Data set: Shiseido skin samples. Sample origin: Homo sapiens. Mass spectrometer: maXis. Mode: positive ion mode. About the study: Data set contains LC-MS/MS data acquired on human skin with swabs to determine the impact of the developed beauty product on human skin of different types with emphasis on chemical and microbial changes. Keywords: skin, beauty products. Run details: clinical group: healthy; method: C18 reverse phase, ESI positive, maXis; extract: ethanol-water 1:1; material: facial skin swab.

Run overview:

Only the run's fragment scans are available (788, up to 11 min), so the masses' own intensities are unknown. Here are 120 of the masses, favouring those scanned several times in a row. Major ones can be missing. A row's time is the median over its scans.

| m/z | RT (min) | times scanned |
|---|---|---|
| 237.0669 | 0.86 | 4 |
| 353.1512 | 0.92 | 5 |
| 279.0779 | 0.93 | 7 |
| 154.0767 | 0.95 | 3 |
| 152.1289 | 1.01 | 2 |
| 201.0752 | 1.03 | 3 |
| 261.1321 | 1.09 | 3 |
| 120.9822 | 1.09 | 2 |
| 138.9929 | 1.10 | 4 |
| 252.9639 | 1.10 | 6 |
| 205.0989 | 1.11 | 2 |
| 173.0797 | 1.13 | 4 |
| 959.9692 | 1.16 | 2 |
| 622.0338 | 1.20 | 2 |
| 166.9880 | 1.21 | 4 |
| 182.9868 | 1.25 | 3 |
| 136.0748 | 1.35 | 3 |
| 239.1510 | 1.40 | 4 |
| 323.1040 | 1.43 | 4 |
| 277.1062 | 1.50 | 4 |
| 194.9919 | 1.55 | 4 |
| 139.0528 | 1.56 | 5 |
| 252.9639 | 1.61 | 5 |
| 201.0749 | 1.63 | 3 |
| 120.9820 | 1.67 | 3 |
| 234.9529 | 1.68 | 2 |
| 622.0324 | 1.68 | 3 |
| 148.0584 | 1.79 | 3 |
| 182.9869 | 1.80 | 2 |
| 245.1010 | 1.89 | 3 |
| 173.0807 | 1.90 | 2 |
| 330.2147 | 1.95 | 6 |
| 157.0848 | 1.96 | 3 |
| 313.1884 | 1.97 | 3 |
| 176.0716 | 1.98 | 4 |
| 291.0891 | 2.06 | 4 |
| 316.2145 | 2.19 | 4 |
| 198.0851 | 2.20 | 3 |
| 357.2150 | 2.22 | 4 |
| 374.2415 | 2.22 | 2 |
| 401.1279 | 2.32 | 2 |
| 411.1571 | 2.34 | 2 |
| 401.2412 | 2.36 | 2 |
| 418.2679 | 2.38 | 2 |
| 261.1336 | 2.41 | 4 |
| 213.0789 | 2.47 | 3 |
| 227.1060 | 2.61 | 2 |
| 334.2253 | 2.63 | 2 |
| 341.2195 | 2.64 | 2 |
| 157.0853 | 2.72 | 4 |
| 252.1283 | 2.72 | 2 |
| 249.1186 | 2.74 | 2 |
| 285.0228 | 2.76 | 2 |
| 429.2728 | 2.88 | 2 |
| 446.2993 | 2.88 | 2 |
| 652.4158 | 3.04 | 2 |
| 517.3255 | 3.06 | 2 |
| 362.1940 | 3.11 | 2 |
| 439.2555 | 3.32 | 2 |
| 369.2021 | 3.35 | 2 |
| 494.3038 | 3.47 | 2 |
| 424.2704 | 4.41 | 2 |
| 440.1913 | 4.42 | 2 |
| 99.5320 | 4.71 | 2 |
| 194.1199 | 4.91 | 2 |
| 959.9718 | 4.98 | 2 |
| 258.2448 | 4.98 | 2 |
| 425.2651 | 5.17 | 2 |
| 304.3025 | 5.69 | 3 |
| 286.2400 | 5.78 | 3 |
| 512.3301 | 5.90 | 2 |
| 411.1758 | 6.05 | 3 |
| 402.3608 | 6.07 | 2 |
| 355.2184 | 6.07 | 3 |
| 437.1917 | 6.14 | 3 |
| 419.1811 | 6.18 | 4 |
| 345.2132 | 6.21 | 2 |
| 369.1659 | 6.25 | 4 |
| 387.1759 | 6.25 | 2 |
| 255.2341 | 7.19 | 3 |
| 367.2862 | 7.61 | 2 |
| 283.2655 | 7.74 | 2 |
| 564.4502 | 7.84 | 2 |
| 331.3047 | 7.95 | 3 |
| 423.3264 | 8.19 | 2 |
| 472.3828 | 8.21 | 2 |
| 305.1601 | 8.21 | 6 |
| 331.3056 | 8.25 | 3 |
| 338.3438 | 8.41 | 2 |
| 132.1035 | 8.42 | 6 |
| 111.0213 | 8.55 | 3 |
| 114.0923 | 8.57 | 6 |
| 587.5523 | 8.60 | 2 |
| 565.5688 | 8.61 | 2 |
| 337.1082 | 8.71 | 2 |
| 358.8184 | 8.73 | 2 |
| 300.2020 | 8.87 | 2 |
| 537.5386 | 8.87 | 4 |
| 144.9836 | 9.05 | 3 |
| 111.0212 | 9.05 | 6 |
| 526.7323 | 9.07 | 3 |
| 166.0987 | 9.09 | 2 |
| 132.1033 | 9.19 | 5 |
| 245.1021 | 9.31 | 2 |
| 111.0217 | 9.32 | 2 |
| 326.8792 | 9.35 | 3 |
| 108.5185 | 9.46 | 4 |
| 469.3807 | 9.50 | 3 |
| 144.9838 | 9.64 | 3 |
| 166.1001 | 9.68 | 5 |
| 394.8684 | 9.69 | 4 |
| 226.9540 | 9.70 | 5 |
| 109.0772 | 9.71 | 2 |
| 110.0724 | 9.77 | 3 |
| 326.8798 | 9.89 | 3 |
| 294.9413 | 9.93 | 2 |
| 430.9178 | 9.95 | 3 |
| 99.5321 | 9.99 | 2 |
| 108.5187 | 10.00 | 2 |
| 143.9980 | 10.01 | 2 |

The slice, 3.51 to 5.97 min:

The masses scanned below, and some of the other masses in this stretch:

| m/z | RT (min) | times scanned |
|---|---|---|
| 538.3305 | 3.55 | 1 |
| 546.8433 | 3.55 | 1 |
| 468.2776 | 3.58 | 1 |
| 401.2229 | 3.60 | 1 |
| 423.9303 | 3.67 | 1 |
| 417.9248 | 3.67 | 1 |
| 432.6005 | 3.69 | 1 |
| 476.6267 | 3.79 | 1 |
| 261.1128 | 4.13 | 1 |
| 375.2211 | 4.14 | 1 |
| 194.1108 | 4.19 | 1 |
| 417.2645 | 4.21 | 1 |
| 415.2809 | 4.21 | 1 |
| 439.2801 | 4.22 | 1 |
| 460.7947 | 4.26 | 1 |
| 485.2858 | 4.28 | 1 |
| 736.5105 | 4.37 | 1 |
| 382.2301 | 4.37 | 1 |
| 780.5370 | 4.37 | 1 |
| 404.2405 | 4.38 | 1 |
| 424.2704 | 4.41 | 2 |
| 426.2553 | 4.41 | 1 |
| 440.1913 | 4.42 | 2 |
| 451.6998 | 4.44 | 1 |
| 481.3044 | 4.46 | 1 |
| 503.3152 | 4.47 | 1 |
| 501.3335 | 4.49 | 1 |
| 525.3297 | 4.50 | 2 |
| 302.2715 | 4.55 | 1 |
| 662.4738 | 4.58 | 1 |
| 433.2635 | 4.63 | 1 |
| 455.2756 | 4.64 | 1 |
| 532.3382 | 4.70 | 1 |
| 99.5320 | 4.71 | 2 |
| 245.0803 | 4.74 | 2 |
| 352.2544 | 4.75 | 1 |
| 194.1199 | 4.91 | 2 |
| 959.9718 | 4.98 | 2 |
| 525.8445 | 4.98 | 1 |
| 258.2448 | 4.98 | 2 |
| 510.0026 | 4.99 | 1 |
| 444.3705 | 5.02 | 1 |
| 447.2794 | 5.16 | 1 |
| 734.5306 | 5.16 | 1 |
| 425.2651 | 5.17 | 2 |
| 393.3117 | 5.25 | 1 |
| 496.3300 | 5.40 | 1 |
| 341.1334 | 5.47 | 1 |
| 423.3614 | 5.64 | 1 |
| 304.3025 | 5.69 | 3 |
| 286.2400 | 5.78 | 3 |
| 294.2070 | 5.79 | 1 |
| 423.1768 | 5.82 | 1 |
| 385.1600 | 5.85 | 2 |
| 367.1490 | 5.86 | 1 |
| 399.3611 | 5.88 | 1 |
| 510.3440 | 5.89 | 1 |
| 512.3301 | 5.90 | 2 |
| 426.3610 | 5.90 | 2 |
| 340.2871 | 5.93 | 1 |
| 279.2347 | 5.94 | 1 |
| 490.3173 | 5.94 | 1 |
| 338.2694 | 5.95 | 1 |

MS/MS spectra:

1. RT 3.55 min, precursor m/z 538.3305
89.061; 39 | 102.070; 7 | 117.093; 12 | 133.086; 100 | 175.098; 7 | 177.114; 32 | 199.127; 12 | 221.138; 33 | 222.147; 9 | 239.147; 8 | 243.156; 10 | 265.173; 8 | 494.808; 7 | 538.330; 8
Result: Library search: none. No confident formula. By mass alone: 117.093 C6H13O2+, 89.061 C4H9O2+. Often a marker: 89.061 (polyethylene glycol unit); isomers are possible.

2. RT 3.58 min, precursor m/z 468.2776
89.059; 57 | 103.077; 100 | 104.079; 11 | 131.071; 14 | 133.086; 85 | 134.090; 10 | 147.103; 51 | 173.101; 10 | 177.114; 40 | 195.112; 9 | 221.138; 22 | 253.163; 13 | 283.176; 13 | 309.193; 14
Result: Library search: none. Formula candidates: C25H42NO5S+ 0.49. By mass alone: 89.059 C4H9O2+. Often a marker: 89.059 (polyethylene glycol unit); isomers are possible.

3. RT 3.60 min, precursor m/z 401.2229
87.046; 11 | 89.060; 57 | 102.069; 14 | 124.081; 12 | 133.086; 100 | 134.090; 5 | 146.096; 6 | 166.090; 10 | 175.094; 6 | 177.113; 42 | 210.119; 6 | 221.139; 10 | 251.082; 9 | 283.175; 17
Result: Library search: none. No confident formula. By mass alone: 89.060 C4H9O2+, 87.046 C4H7O2+. Often a marker: 89.060 (polyethylene glycol unit); isomers are possible.

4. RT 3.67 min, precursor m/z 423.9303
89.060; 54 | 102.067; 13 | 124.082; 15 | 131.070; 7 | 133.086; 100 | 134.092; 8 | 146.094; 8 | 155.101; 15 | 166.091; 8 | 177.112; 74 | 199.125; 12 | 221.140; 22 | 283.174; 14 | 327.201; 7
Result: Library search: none. No confident formula. By mass alone: 89.060 C4H9O2+. Often a marker: 89.060 (polyethylene glycol unit); isomers are possible.

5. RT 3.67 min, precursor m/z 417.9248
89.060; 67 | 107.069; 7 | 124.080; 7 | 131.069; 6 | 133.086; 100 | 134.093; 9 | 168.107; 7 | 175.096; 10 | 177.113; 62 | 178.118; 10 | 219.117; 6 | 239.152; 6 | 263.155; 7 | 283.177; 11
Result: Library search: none. No confident formula. By mass alone: 107.069 C4H11O3+, 89.060 C4H9O2+. Often a marker: 89.060 (polyethylene glycol unit); isomers are possible.

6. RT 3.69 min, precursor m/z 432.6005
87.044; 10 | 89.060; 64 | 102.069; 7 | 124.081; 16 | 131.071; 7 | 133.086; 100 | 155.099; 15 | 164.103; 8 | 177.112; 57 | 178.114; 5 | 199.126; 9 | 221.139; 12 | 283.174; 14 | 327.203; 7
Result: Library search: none. No confident formula. By mass alone: 89.060 C4H9O2+, 87.044 C4H7O2+. Often a marker: 89.060 (polyethylene glycol unit); isomers are possible.

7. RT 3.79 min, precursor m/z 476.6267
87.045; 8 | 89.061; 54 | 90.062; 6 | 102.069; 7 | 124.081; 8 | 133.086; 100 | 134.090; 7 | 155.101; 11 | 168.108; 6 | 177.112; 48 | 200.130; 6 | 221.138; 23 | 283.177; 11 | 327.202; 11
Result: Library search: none. No confident formula. By mass alone: 89.061 C4H9O2+, 87.045 C4H7O2+. Often a marker: 89.061 (polyethylene glycol unit); isomers are possible.

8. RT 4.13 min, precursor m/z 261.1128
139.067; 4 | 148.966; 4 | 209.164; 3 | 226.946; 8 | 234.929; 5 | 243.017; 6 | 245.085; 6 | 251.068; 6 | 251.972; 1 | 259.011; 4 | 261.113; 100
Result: Best ion formula, uncertain: C13H18NaO4+. This scan alone may not settle the call.

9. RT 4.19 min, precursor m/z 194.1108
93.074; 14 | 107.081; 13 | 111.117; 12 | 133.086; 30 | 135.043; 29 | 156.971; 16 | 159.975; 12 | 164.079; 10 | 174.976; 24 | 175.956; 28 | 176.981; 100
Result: Reads as inorganic or metal-containing ion. This scan alone may not settle the call.

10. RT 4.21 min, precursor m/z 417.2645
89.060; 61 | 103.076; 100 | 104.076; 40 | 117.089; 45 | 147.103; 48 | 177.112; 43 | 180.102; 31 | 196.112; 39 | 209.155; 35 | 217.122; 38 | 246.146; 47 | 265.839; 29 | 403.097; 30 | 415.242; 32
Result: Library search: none. No confident formula. By mass alone: 89.060 C4H9O2+. Often a marker: 89.060 (polyethylene glycol unit); isomers are possible.

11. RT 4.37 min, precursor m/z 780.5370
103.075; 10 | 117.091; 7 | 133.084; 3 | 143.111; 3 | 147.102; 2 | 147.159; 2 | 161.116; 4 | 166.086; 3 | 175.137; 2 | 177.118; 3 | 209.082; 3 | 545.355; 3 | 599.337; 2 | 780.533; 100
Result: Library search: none. No confident formula. By mass alone: 147.159 C6H19N4+.

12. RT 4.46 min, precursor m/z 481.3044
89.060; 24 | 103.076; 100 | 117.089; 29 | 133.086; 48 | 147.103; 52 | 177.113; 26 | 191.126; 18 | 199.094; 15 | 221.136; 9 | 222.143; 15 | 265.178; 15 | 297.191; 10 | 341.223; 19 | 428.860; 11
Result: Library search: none. No confident formula. By mass alone: 89.060 C4H9O2+. Often a marker: 89.060 (polyethylene glycol unit); isomers are possible.

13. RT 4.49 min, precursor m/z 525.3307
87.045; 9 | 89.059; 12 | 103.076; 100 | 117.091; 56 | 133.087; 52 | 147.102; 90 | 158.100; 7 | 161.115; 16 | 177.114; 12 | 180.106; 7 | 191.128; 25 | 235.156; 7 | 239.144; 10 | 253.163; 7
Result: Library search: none. No confident formula. By mass alone: 89.059 C4H9O2+, 87.045 C4H7O2+.

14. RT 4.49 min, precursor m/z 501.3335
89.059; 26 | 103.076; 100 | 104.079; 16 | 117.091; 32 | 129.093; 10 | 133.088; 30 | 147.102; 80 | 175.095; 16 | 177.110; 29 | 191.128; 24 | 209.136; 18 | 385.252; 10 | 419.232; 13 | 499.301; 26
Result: Best ion formula, uncertain: C23H49O11+.
Peak formulas, by exact mass:
  191.128 C9H19O4+
  175.095 C8H15O4+
  147.102 C7H15O3+
  133.088 C6H13O3+
  117.091 C6H13O2+
  103.076 C5H11O2+
  89.059 C4H9O2+

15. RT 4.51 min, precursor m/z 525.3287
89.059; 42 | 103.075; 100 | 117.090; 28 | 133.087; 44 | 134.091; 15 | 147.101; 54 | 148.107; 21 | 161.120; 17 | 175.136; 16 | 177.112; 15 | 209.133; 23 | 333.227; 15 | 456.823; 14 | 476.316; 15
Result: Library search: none. No confident formula. By mass alone: 89.059 C4H9O2+. Often a marker: 89.059 (polyethylene glycol unit); isomers are possible.

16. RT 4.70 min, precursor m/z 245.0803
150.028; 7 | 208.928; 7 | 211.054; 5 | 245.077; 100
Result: Ion formula C12H14NaO4+; adduct and structure open. Another ion of the same compound would help confirm this.

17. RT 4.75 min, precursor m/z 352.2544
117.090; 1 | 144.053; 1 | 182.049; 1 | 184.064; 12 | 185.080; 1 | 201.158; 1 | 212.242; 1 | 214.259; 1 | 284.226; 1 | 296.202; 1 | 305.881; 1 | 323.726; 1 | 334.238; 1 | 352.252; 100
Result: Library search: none. Formula candidates: C17H38NO4S+ 0.12.

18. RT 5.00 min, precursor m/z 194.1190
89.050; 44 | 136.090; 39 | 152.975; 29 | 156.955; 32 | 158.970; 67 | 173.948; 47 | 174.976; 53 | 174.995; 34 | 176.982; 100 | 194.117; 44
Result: Reads as inorganic or metal-containing ion. This scan alone may not settle the call.

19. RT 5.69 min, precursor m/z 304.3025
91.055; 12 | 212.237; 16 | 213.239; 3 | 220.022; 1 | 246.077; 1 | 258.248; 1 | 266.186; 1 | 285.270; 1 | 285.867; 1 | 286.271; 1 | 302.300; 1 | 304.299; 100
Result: [M]+ of C21H38N; a weak lead is Benzododecinium, CCCCCCCCCCCC[N+](C)(C)Cc1ccccc1 or something close to it. This scan alone may not settle the call.
Peak formulas, by exact mass:
  304.299 precursor
  212.237 C14H30N+
  91.055 C7H7+

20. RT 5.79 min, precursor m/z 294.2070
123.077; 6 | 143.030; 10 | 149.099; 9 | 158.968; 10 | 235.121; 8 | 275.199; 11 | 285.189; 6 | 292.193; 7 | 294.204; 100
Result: Best ion formula, uncertain: C15H29NNaO3+. Another ion of the same compound would help confirm this.

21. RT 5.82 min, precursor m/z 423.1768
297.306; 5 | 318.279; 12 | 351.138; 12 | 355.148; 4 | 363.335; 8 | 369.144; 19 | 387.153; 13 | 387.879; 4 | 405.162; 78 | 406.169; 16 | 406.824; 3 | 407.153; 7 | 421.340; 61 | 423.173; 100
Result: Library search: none. No confident formula. Neutral losses: 2 H2O to 387.153, 3 H2O to 369.144.

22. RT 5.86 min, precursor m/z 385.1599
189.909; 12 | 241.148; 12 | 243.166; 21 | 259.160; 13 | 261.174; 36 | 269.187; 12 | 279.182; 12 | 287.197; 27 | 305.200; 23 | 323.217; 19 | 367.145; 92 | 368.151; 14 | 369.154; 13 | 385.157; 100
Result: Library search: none. No confident formula. Neutral losses: SO3 to 305.200.

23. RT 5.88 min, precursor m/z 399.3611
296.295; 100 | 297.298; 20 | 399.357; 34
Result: Likely pendecamaine, CCCCCCCCCCCCCCCC(=O)NCCC[N+](C)(C)CC(=O)[O-] or a close isomer (C23H46N2O3, [M+H]+).
Peak formulas, by exact mass:
  399.357 precursor
  296.295 C19H38NO+

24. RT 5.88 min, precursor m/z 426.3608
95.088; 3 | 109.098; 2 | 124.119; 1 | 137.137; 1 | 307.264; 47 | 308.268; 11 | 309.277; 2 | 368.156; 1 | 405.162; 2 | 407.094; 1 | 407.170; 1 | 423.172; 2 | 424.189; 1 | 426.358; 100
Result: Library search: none. Formula candidates: C25H48NO4+ 0.28.

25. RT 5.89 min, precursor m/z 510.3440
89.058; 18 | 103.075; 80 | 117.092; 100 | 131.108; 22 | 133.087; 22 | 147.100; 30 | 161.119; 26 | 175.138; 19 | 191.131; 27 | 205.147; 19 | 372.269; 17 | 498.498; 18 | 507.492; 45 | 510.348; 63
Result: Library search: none. No confident formula. By mass alone: 89.058 C4H9O2+. Often a marker: 89.058 (polyethylene glycol unit); isomers are possible.

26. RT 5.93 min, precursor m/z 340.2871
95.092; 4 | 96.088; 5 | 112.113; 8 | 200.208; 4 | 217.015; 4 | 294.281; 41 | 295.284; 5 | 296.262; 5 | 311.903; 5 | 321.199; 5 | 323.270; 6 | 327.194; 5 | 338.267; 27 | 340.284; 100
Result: Best ion formula, uncertain: C20H38NO3+.

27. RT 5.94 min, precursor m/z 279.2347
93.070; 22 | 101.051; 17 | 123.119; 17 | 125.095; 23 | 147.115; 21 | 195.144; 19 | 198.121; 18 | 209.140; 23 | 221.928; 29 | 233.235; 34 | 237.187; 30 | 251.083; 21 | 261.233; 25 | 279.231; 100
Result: Best ion formula, uncertain: C18H31O2+. This scan alone may not settle the call. Some main peaks are unassigned, so the spectrum may be mixed.

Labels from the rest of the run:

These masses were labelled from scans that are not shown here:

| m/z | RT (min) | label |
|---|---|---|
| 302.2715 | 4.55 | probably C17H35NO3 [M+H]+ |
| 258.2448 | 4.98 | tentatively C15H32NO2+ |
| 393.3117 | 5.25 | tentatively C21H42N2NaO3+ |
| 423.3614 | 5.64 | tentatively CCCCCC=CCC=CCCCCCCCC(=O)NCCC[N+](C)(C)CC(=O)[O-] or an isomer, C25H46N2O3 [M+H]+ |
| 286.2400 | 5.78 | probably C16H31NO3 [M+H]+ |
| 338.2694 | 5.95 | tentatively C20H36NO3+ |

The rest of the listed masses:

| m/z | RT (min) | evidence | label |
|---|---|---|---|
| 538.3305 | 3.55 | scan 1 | no label |
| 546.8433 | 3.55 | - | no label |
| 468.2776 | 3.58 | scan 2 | no label |
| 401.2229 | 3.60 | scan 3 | no label |
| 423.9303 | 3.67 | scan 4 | no label |
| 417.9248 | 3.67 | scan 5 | no label |
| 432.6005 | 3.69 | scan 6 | no label |
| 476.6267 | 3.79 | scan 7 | no label |
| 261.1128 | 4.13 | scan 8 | tentatively C13H18NaO4+ |
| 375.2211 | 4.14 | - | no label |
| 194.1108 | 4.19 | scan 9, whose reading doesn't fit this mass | no label |
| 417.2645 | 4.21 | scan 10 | no label |
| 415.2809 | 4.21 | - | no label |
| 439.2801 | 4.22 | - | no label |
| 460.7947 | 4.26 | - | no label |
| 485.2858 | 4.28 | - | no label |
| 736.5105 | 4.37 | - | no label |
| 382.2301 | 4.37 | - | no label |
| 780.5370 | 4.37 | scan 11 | no label |
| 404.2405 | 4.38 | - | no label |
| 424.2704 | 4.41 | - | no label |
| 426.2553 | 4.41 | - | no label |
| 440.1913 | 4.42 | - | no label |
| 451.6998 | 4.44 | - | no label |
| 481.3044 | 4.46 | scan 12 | no label |
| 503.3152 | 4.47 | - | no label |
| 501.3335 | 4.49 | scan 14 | tentatively C23H49O11+ |
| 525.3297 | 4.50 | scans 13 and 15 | no label |
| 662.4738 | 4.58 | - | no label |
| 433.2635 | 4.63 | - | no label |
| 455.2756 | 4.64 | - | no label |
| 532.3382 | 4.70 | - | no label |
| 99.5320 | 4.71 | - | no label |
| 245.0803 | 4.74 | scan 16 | probably C12H14NaO4+ |
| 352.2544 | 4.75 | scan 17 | no label |
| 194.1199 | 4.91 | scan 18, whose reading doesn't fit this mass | no label |
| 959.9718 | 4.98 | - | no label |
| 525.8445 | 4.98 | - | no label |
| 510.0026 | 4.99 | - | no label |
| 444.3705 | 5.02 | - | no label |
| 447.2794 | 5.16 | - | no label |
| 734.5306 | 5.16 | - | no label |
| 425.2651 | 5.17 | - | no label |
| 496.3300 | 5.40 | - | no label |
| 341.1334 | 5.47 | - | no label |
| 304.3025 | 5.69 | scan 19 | tentatively Benzododecinium or an isomer, C21H38N [M]+, usually a lab contaminant |
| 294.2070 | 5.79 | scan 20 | tentatively C15H29NNaO3+ |
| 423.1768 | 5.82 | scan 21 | no label |
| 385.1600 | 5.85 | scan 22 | no label |
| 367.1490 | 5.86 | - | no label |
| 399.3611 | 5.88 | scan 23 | likely pendecamaine or an isomer, C23H46N2O3 [M+H]+, usually a lab contaminant |
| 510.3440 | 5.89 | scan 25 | no label |
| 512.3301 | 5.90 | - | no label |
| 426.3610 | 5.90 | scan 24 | no label |
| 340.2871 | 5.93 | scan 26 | tentatively C20H38NO3+ |
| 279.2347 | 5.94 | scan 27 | tentatively C18H31O2+ (the spectrum may be mixed) |
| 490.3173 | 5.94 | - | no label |